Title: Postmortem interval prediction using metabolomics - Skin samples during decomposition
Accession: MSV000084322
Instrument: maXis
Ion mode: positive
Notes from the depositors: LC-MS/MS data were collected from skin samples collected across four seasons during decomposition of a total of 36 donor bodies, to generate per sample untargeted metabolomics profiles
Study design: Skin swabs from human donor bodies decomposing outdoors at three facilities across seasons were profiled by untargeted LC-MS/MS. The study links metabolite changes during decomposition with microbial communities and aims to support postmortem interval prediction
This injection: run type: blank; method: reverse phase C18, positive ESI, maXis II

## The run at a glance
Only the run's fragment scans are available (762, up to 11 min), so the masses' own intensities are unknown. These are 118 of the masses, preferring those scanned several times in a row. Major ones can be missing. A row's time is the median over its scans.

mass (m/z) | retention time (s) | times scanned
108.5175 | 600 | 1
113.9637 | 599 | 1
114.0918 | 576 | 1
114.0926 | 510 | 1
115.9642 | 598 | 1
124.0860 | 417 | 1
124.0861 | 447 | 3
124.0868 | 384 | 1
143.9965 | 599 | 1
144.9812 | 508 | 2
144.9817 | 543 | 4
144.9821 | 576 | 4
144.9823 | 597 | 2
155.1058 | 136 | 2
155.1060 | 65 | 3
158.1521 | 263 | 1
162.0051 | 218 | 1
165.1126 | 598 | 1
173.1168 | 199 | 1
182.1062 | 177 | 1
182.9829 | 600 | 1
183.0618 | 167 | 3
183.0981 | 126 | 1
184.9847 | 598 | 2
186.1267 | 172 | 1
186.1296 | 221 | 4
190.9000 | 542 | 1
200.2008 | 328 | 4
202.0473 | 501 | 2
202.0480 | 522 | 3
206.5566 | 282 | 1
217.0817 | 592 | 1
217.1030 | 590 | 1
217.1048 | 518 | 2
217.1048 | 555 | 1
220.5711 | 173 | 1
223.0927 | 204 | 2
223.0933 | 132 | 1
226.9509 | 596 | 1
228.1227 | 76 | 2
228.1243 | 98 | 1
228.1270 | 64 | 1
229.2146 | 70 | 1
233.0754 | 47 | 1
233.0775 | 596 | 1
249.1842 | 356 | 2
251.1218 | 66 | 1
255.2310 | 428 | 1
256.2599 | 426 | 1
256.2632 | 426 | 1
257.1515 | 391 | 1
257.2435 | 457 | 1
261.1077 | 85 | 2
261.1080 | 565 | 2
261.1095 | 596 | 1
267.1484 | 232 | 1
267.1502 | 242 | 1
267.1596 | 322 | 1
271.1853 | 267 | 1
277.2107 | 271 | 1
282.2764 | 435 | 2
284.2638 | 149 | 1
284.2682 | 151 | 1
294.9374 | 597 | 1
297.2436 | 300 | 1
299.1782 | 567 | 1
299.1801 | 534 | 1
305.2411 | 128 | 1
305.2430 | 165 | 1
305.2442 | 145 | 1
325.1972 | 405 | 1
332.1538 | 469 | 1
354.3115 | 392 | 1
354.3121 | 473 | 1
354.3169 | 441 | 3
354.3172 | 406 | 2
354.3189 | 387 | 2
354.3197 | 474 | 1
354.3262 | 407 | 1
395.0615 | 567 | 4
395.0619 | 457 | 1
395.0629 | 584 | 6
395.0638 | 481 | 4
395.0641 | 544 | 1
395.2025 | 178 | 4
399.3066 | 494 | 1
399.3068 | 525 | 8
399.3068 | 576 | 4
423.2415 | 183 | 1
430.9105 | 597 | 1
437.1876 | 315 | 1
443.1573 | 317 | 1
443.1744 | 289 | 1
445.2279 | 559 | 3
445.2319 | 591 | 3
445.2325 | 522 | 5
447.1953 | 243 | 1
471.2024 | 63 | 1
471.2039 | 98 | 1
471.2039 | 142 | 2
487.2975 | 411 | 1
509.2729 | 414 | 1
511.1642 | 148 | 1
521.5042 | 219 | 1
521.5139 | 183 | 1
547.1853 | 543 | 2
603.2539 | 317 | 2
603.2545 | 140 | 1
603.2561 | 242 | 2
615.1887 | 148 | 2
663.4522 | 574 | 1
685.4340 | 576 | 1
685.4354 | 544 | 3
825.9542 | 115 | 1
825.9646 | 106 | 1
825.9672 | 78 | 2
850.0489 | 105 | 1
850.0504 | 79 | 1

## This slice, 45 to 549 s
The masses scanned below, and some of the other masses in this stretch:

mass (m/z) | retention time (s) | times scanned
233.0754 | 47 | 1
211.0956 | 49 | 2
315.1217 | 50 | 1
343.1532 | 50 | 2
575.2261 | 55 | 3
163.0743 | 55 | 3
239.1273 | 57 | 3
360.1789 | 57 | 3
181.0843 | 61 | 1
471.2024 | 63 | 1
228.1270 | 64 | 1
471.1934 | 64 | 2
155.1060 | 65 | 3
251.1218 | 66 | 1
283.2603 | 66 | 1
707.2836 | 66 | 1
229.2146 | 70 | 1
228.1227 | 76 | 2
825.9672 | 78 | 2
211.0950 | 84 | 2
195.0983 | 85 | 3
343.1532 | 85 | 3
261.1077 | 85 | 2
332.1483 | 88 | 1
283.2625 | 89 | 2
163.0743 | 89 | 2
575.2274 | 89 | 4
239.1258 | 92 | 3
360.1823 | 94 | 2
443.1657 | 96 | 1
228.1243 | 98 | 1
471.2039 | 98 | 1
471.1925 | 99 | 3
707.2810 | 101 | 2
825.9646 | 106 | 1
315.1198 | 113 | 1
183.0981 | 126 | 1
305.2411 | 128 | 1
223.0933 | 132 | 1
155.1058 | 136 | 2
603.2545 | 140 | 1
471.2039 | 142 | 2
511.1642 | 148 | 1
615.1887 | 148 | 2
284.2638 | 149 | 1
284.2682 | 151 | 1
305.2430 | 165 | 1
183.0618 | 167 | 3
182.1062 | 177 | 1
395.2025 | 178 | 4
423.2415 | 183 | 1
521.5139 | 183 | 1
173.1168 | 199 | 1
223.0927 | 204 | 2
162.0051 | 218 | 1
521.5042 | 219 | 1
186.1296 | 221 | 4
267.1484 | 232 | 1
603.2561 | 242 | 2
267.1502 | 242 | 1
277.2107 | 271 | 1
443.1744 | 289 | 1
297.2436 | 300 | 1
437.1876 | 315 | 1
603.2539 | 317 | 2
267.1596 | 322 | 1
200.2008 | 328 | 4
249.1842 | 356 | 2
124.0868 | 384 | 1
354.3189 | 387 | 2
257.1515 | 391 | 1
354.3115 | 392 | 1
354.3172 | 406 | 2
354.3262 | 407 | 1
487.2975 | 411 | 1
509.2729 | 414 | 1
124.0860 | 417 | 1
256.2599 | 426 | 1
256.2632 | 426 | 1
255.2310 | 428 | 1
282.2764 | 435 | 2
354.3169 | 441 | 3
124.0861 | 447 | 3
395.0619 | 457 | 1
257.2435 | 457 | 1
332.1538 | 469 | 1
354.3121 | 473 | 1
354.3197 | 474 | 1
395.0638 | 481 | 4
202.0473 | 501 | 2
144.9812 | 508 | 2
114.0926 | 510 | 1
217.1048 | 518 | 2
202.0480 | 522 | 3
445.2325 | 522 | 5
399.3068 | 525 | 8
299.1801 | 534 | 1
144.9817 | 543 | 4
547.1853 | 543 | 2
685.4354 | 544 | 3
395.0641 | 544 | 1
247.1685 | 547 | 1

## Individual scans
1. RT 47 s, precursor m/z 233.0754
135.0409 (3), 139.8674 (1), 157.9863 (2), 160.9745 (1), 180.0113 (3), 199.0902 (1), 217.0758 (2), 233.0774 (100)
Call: Best ion formula, uncertain: C11H14NaO4+. This ion alone may not settle the call.

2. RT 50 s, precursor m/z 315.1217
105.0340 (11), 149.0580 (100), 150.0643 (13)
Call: [M+H]+ of C18H18O5, probably Diethylene glycol dibenzoate, O=C(OCCOCCOC(=O)c1ccccc1)c1ccccc1. A better scan would help confirm this. (p = 0.87).
Annotated peaks: 105.0340 C7H5O+ benzoyl; 149.0580 C9H9O2+
Structure candidates for C18H18O5 [M+H]+, most likely first: Diethylene glycol dibenzoate, O=C(OCCOCCOC(=O)c1ccccc1)c1ccccc1, p=0.87; something else, p=0.13

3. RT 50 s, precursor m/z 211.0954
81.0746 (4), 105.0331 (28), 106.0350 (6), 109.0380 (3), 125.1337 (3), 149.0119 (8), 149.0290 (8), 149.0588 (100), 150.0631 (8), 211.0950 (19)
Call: [M+H]+ of C11H14O4, probably 2-(2-Hydroxyethoxy)ethyl benzoate, O=C(OCCOCCO)c1ccccc1. (p = 0.77). Class: Benzene and substituted derivatives. A better scan would help confirm this.
Annotated peaks: 105.0331 C7H5O+ benzoyl; 149.0588 C9H9O2+ (C2H6O2 lost); 211.0950 C11H15O4+ (precursor)
Structure candidates for C11H14O4 [M+H]+, most likely first: 2-(2-Hydroxyethoxy)ethyl benzoate, O=C(OCCOCCO)c1ccccc1, p=0.77; something else, p=0.23

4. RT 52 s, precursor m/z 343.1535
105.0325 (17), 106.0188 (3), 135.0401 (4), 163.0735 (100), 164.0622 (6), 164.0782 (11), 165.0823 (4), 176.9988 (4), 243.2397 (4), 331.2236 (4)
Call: Ion formula C20H23O5+; adduct and structure open. A better scan would help confirm this. Much of the strong signal is not assigned to this ion.

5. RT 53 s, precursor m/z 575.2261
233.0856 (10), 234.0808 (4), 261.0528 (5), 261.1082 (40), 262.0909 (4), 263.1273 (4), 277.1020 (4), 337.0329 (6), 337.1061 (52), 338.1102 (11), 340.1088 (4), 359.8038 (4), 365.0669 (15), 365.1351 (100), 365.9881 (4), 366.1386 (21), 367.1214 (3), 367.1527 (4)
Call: Ion C31H36NaO9+, likely [M+Na]+ of C31H36O9; structure open. A better scan would help confirm this. (p = 0.74).
Annotated peaks: 261.1082 C13H18NaO4+

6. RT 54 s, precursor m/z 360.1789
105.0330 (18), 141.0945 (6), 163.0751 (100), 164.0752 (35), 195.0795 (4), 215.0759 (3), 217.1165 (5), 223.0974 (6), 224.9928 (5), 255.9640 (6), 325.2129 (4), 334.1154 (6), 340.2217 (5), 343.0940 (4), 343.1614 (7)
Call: Likely Di(propylene glycol) dibenzoate, CC(COCC(C)OC(=O)c1ccccc1)OC(=O)c1ccccc1 or a close isomer (C20H22O5, [M+NH4]+). (p = 0.79). Class: Benzene and substituted derivatives. A better scan would help confirm this.
Annotated peaks: 105.0330 C7H5O+; 163.0751 C10H11O2+; 223.0974 C12H15O4+
Structure candidates for C20H22O5 [M+NH4]+, most likely first: Di(propylene glycol) dibenzoate, CC(COCC(C)OC(=O)c1ccccc1)OC(=O)c1ccccc1, p=0.46; 2-(2-benzoyloxypropoxy)propyl benzoate, CC(COC(=O)c1ccccc1)OCC(C)OC(=O)c1ccccc1, p=0.19; 2-(1-benzoyloxypropan-2-yloxy)propyl benzoate, CC(COC(=O)c1ccccc1)OC(C)COC(=O)c1ccccc1, p=0.09; 3-(3-benzoyloxypropoxy)propyl benzoate, O=C(OCCCOCCCOC(=O)c1ccccc1)c1ccccc1, p=0.08; something else, p=0.18

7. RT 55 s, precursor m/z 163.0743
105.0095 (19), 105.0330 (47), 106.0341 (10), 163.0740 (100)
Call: Best ion formula, uncertain: C10H11O2+. (p = 0.68).
Annotated peaks: 105.0330 C7H5O+ (C3H6O lost); 163.0740 C10H11O2+ (precursor)
Structure candidates for C10H10O2 [M+H]+, most likely first: Allyl benzoate, C=CCOC(=O)c1ccccc1, p=0.25; Benzoylacetone, CC(=O)CC(=O)c1ccccc1, p=0.06; cyclopropyl benzoate, O=C(OC1CC1)c1ccccc1, p=0.04; something else, p=0.65

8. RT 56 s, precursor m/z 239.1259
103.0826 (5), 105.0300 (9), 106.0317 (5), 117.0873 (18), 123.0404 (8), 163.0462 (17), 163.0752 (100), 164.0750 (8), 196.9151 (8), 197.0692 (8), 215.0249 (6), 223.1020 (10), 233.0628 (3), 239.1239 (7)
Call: Ion C13H19O4+, likely [M+H]+ of C13H18O4; structure open. (p = 0.90). Class: Benzene and substituted derivatives. A better scan would help confirm this.
Annotated peaks: 163.0752 C10H11O2+ (C3H8O2 lost)

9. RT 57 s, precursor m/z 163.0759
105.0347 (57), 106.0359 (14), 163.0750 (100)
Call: Ion formula C10H11O2+; adduct and structure open. (p = 1.00).
Annotated peaks: 105.0347 C7H5O+ (C3H6O lost); 163.0750 C10H11O2+ (precursor)
Structure candidates, most likely first: Allyl benzoate, C=CCOC(=O)c1ccccc1 as [M+H]+, p=0.38; Benzoylacetone, CC(=O)CC(=O)c1ccccc1 as [M+H]+, p=0.11; 3-hydroxypropyl benzoate, O=C(OCCCO)c1ccccc1 as [M+H-H2O]+, p=0.06; something else, p=0.45

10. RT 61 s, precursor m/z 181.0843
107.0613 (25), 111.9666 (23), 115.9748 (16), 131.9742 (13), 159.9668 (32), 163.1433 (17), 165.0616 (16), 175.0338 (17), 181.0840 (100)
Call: Best ion formula, uncertain: C10H13O3+. A better scan would help confirm this. Much of the strong signal is not assigned to this ion.

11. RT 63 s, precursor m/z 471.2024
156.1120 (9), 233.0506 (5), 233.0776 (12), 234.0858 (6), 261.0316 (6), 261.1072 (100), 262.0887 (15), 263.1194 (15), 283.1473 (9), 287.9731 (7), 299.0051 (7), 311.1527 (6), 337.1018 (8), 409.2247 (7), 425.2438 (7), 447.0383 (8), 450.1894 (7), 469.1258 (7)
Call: Ion C24H32NaO8+, likely [M+Na]+ of C24H32O8; structure open. A better scan would help confirm this. (p = 0.70).
Annotated peaks: 233.0776 C11H14NaO4+; 261.1072 C13H18NaO4+; 283.1473 C22H19+; 337.1018 C18H18NaO5+

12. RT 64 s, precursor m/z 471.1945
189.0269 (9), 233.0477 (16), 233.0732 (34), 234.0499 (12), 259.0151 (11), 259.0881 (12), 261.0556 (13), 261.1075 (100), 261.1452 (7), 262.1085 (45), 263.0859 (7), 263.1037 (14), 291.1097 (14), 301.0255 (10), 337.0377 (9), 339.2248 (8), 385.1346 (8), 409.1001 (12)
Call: Ion C24H32NaO8+, likely [M+Na]+ of C24H32O8; structure open. A better scan would help confirm this. (p = 0.75).
Annotated peaks: 261.0556 C8H14NaO8+; 261.1075 C13H18NaO4+; 261.1452 C14H22NaO3+; 263.1037 C16H16NaO2+; 291.1097 C12H19O8+

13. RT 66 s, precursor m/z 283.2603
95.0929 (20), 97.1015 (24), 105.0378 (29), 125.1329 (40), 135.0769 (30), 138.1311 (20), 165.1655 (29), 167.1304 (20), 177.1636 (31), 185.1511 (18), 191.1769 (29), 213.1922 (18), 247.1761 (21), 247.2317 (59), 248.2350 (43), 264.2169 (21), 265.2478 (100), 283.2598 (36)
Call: Best ion formula, uncertain: C18H35O2+. A better scan would help confirm this. Much of the strong signal is not assigned to this ion.

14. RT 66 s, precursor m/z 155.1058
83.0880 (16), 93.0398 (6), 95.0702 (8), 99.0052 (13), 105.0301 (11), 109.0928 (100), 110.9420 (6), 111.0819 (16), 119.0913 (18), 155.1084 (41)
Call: Ion formula C9H15O2+; adduct and structure open. A better scan would help confirm this. Much of the strong signal is not assigned to this ion.

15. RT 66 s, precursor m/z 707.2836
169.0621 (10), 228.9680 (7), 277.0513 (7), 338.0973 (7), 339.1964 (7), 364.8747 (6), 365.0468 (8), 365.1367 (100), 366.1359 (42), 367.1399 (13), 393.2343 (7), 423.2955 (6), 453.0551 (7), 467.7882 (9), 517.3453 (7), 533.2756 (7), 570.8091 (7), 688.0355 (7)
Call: Likely Di(propylene glycol) dibenzoate, CC(COCC(C)OC(=O)c1ccccc1)OC(=O)c1ccccc1 or a close isomer (C20H22O5, [2M+Na]+). (p = 0.74). Class: Benzene and substituted derivatives. This ion alone may not settle the call.
Annotated peaks: 169.0621 C10H10NaO+; 453.0551 C24H14NaO8+

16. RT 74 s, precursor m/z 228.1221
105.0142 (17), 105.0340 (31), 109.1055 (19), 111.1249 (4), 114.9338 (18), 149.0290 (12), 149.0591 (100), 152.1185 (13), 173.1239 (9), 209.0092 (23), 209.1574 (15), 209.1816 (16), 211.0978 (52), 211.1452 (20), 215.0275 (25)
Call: Best ion formula, uncertain: C11H18NO4+. (p = 0.55).
Annotated peaks: 105.0340 C7H5O+; 149.0591 C9H9O2+; 211.0978 C11H15O4+ (NH3 lost)

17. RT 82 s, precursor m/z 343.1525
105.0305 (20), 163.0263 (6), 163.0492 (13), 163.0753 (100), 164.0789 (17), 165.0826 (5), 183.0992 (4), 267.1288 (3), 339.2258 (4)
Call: [M+H]+ of C20H22O5, probably Di(propylene glycol) dibenzoate, CC(COCC(C)OC(=O)c1ccccc1)OC(=O)c1ccccc1. A better scan would help confirm this. (p = 0.76).
Annotated peaks: 163.0753 C10H11O2+
Structure candidates for C20H22O5 [M+H]+, most likely first: Di(propylene glycol) dibenzoate, CC(COCC(C)OC(=O)c1ccccc1)OC(=O)c1ccccc1, p=0.76; 3-(3-benzoyloxypropoxy)propyl benzoate, O=C(OCCCOCCCOC(=O)c1ccccc1)c1ccccc1, p=0.04; 2-(2-benzoyloxypropoxy)propyl benzoate, CC(COC(=O)c1ccccc1)OCC(C)OC(=O)c1ccccc1, p=0.03; something else, p=0.17

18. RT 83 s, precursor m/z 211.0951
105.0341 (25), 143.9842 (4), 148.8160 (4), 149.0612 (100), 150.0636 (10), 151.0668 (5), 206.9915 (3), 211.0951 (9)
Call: [M+H]+ of C11H14O4, probably 2-(2-Hydroxyethoxy)ethyl benzoate, O=C(OCCOCCO)c1ccccc1. (p = 0.74). Class: Benzene and substituted derivatives.
Annotated peaks: 105.0341 C7H5O+ benzoyl; 149.0612 C9H9O2+ (C2H6O2 lost); 211.0951 C11H15O4+ (precursor)
Structure candidates for C11H14O4 [M+H]+, most likely first: 2-(2-Hydroxyethoxy)ethyl benzoate, O=C(OCCOCCO)c1ccccc1, p=0.74; something else, p=0.26

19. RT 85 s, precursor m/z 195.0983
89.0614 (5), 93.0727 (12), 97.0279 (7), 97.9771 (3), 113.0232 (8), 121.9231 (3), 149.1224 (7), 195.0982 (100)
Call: Best ion formula, uncertain: C9H16NaO3+. A better scan would help confirm this.

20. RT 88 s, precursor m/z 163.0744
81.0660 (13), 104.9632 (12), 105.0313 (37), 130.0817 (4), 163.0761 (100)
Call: Ion formula C10H11O2+; adduct and structure open. A better scan would help confirm this.

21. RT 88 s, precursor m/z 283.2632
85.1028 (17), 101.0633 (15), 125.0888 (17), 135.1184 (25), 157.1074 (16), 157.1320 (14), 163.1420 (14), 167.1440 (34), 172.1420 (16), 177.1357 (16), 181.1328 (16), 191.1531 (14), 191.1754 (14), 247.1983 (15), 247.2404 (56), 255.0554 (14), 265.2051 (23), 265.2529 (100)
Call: Ion formula C18H35O2+; adduct and structure open.

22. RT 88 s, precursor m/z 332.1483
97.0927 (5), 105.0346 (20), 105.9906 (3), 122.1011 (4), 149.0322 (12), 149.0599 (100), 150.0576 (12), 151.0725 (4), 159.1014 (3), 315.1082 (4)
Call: [M+NH4]+ of C18H18O5, probably Diethylene glycol dibenzoate, O=C(OCCOCCOC(=O)c1ccccc1)c1ccccc1. (p = 0.83).
Annotated peaks: 105.0346 C7H5O+ benzoyl; 149.0599 C9H9O2+
Structure candidates for C18H18O5 [M+NH4]+, most likely first: Diethylene glycol dibenzoate, O=C(OCCOCCOC(=O)c1ccccc1)c1ccccc1, p=0.83; something else, p=0.17

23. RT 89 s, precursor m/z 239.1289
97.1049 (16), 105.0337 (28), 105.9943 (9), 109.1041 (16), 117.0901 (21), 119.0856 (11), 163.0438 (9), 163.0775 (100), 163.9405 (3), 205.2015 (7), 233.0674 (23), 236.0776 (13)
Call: Ion formula C13H19O4+; adduct and structure open. A better scan would help confirm this. Much of the strong signal is not assigned to this ion.

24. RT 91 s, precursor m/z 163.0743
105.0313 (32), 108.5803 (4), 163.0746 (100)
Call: Best ion formula, uncertain: C10H11O2+. A better scan would help confirm this.

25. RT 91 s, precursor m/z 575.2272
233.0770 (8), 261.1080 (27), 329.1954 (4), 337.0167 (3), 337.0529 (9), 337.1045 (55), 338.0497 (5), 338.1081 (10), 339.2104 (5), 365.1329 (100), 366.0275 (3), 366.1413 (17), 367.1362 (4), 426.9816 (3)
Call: Ion C31H36NaO9+, likely [M+Na]+ of C31H36O9; structure open. (p = 0.77).
Annotated peaks: 233.0770 C11H14NaO4+; 261.1080 C13H18NaO4+; 365.1329 C20H22NaO5+

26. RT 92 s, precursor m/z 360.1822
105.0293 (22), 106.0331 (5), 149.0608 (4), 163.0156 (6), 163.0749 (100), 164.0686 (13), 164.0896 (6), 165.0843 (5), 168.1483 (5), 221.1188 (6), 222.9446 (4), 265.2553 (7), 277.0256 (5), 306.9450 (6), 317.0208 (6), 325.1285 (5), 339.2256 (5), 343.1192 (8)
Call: Ion formula C20H26NO5+; adduct and structure open. A better scan would help confirm this. (p = 0.95).
Annotated peaks: 149.0608 C9H9O2+; 163.0749 C10H11O2+; 221.1188 C13H17O3+

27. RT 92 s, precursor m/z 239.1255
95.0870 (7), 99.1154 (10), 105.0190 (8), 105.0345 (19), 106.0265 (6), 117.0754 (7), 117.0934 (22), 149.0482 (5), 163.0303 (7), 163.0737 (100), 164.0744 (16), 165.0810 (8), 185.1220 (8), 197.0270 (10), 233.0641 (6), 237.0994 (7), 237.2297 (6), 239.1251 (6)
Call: Ion C13H19O4+, likely [M+H]+ of C13H18O4; structure open. (p = 0.93). Class: Benzene and substituted derivatives. A better scan would help confirm this.
Annotated peaks: 95.0870 C7H11+; 99.1154 C7H15+; 105.0190 C3H5O4+; 105.0345 C7H5O+; 163.0737 C10H11O2+ (C3H8O2 lost); 239.1251 C13H19O4+ (precursor)
Structure candidates for C13H18O4 [M+H]+, most likely first: 1-(2-hydroxypropoxy)propan-2-yl benzoate, CC(O)COCC(C)OC(=O)c1ccccc1, p=0.17; 1-(1-hydroxypropan-2-yloxy)propan-2-yl benzoate, CC(CO)OCC(C)OC(=O)c1ccccc1, p=0.08; 2-(2-hydroxypropoxy)propyl benzoate, CC(O)COC(C)COC(=O)c1ccccc1, p=0.08; 3-(3-hydroxypropoxy)propyl benzoate, O=C(OCCCOCCCO)c1ccccc1, p=0.05; 2-(1-hydroxypropan-2-yloxy)propyl benzoate, CC(CO)OC(C)COC(=O)c1ccccc1, p=0.04; something else, p=0.58

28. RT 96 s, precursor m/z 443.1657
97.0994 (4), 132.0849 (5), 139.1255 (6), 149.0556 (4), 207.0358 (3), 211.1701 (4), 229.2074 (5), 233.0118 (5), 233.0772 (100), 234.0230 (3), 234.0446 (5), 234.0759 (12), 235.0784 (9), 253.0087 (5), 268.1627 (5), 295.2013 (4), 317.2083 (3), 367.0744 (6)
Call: Best ion formula, uncertain: C22H28NaO8+. A better scan would help confirm this. (p = 0.87).
Annotated peaks: 211.1701 C13H23O2+; 233.0772 C11H14NaO4+; 235.0784 C7H16NaO7+

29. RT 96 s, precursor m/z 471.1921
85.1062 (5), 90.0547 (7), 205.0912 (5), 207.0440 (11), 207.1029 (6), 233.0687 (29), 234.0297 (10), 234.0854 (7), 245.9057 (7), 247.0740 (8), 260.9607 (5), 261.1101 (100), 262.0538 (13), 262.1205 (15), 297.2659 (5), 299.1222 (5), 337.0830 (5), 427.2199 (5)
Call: Best ion formula, uncertain: C24H32NaO8+. A better scan would help confirm this. (p = 0.74).
Annotated peaks: 207.1029 C12H15O3+

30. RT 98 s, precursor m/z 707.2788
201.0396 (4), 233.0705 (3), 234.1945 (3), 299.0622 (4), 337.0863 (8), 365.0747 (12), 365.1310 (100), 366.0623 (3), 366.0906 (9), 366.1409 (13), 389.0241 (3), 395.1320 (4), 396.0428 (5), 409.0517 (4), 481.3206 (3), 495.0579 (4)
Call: [2M+Na]+ of C20H22O5; best candidate, uncertain: Di(propylene glycol) dibenzoate, CC(COCC(C)OC(=O)c1ccccc1)OC(=O)c1ccccc1. (p = 0.58). Class: Benzene and substituted derivatives. This ion alone may not settle the call.
Annotated peaks: 365.0747 C22H14NaO4+

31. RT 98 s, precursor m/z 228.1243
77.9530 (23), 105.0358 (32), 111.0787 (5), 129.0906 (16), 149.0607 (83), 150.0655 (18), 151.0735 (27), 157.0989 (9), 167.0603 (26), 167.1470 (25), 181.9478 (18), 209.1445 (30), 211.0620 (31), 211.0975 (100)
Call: Best ion formula, uncertain: C11H18NO4+. A better scan would help confirm this. Much of the strong signal is not assigned to this ion.

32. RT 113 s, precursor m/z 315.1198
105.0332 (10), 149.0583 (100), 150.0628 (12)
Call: [M+H]+ of C18H18O5, probably Diethylene glycol dibenzoate, O=C(OCCOCCOC(=O)c1ccccc1)c1ccccc1. A better scan would help confirm this. (p = 0.81).
Annotated peaks: 105.0332 C7H5O+ benzoyl; 149.0583 C9H9O2+
Structure candidates for C18H18O5 [M+H]+, most likely first: Diethylene glycol dibenzoate, O=C(OCCOCCOC(=O)c1ccccc1)c1ccccc1, p=0.81; something else, p=0.19

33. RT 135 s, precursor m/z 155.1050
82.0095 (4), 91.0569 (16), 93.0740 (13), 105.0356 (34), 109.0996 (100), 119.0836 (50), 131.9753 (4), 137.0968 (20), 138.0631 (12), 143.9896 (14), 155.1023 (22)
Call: Best ion formula, uncertain: C9H15O2+.

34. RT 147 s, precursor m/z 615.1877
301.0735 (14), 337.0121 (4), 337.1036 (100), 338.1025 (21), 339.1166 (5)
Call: No formula scored well. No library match.

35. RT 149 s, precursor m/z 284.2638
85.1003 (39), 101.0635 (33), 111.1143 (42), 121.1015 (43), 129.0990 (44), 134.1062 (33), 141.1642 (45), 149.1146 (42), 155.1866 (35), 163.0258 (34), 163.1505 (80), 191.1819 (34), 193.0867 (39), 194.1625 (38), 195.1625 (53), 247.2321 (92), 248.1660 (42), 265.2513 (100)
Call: No formula scored well. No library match.

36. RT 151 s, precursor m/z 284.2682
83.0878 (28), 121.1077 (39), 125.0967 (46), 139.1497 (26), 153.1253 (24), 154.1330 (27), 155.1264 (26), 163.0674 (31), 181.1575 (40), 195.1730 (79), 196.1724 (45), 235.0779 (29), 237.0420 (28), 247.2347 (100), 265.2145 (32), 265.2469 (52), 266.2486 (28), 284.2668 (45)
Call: By mass alone: 139.1497 C10H19+. No formula scored well. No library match.

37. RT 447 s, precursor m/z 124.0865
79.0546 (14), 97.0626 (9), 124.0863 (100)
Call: Ion formula C6H10N3+; adduct and structure open. A better scan would help confirm this.

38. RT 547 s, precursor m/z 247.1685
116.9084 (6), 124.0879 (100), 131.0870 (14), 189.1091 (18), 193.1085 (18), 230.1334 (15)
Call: The ion at 124.0879 would be the monomer if this is a proton-bound dimer. Candidate ion formulas, none certain: C16H23O2+ 0.57. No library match.

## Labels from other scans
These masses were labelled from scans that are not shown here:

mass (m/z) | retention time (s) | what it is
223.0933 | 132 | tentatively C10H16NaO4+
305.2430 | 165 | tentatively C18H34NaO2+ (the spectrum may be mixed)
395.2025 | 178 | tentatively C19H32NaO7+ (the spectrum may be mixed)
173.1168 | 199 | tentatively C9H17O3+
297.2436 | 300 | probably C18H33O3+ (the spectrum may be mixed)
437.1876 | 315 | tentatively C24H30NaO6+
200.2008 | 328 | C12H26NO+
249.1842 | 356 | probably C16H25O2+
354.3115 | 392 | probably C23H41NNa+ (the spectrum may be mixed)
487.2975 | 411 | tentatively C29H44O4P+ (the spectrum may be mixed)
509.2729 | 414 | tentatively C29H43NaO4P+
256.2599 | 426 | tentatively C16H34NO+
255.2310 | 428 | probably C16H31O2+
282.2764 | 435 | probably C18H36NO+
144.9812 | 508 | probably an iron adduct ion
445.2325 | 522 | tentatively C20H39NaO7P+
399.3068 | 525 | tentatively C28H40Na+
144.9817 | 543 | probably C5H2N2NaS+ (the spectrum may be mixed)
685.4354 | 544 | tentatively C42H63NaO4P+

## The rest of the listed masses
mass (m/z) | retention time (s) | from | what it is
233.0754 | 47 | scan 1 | tentatively C11H14NaO4+
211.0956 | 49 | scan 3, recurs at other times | likely 2-(2-Hydroxyethoxy)ethyl benzoate, C11H14O4 [M+H]+, usually a lab contaminant (perhaps background, or a peak's tail)
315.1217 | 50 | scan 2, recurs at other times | likely Diethylene glycol dibenzoate, C18H18O5 [M+H]+, usually a lab contaminant (perhaps background, or a peak's tail)
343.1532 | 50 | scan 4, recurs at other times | probably C20H23O5+ (the spectrum may be mixed) (perhaps background, or a peak's tail)
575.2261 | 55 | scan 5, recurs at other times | probably C31H36O9 [M+Na]+ (perhaps background, or a peak's tail)
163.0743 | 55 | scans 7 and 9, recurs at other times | tentatively C10H11O2+ (perhaps background, or a peak's tail)
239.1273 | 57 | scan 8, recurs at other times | probably C13H18O4 [M+H]+ (perhaps background, or a peak's tail)
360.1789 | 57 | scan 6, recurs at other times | likely Di(propylene glycol) dibenzoate or an isomer, C20H22O5 [M+NH4]+, usually a lab contaminant (perhaps background, or a peak's tail)
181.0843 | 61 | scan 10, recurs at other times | tentatively C10H13O3+ (the spectrum may be mixed) (perhaps background, or a peak's tail)
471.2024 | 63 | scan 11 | probably C24H32O8 [M+Na]+
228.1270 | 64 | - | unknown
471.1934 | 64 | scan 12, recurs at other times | probably C24H32O8 [M+Na]+ (perhaps background, or a peak's tail)
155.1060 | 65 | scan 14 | probably C9H15O2+ (the spectrum may be mixed)
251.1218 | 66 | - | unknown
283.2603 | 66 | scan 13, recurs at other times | tentatively C18H35O2+ (the spectrum may be mixed) (perhaps background, or a peak's tail)
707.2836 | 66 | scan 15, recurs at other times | likely Di(propylene glycol) dibenzoate or an isomer, C20H22O5 [2M+Na]+, usually a lab contaminant (perhaps background, or a peak's tail)
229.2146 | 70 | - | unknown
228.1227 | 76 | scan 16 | tentatively C11H18NO4+
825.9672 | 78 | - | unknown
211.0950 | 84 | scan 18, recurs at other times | likely 2-(2-Hydroxyethoxy)ethyl benzoate, C11H14O4 [M+H]+, usually a lab contaminant (perhaps background, or a peak's tail)
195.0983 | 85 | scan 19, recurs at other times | tentatively C9H16NaO3+ (perhaps background, or a peak's tail)
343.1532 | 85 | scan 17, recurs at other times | likely Di(propylene glycol) dibenzoate, C20H22O5 [M+H]+, usually a lab contaminant (perhaps background, or a peak's tail)
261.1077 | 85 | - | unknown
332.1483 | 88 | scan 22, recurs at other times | likely Diethylene glycol dibenzoate, C18H18O5 [M+NH4]+, usually a lab contaminant (perhaps background, or a peak's tail)
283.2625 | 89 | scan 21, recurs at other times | probably C18H35O2+ (perhaps background, or a peak's tail)
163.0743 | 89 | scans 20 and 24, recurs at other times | probably C10H11O2+ (perhaps background, or a peak's tail)
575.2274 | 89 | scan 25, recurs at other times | probably C31H36O9 [M+Na]+ (perhaps background, or a peak's tail)
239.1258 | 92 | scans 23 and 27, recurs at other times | probably C13H18O4 [M+H]+ (perhaps background, or a peak's tail)
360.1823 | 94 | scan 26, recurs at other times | probably C20H26NO5+ (perhaps background, or a peak's tail)
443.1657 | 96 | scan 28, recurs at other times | tentatively C22H28NaO8+ (perhaps background, or a peak's tail)
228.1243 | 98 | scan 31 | tentatively C11H18NO4+ (the spectrum may be mixed)
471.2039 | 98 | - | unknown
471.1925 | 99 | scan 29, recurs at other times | tentatively C24H32NaO8+ (perhaps background, or a peak's tail)
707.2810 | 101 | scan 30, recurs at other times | tentatively Di(propylene glycol) dibenzoate, C20H22O5 [2M+Na]+, usually a lab contaminant (perhaps background, or a peak's tail)
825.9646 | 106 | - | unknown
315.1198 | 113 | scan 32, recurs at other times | likely Diethylene glycol dibenzoate, C18H18O5 [M+H]+, usually a lab contaminant (perhaps background, or a peak's tail)
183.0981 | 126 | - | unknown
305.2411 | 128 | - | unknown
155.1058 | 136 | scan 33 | tentatively C9H15O2+
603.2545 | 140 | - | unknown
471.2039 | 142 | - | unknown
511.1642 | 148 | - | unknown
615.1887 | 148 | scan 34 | unknown
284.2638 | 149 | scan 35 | unknown
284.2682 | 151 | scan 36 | unknown
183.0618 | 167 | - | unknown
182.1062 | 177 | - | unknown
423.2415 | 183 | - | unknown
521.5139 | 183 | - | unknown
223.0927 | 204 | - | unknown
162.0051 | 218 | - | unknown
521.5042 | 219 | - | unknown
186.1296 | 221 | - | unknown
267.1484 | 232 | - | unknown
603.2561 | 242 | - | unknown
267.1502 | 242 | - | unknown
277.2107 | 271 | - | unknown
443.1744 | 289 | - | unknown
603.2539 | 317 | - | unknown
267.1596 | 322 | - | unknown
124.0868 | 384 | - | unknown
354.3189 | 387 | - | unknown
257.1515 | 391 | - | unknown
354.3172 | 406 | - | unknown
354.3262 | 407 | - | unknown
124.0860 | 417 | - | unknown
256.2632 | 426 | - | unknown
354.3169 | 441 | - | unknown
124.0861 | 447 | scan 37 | probably C6H10N3+
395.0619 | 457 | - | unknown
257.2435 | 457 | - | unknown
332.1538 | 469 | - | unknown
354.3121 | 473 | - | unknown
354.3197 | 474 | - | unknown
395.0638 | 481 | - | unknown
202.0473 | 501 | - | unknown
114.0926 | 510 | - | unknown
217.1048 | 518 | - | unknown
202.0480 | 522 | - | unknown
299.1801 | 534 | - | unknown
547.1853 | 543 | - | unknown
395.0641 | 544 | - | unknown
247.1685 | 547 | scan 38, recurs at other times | unknown (perhaps background, or a peak's tail)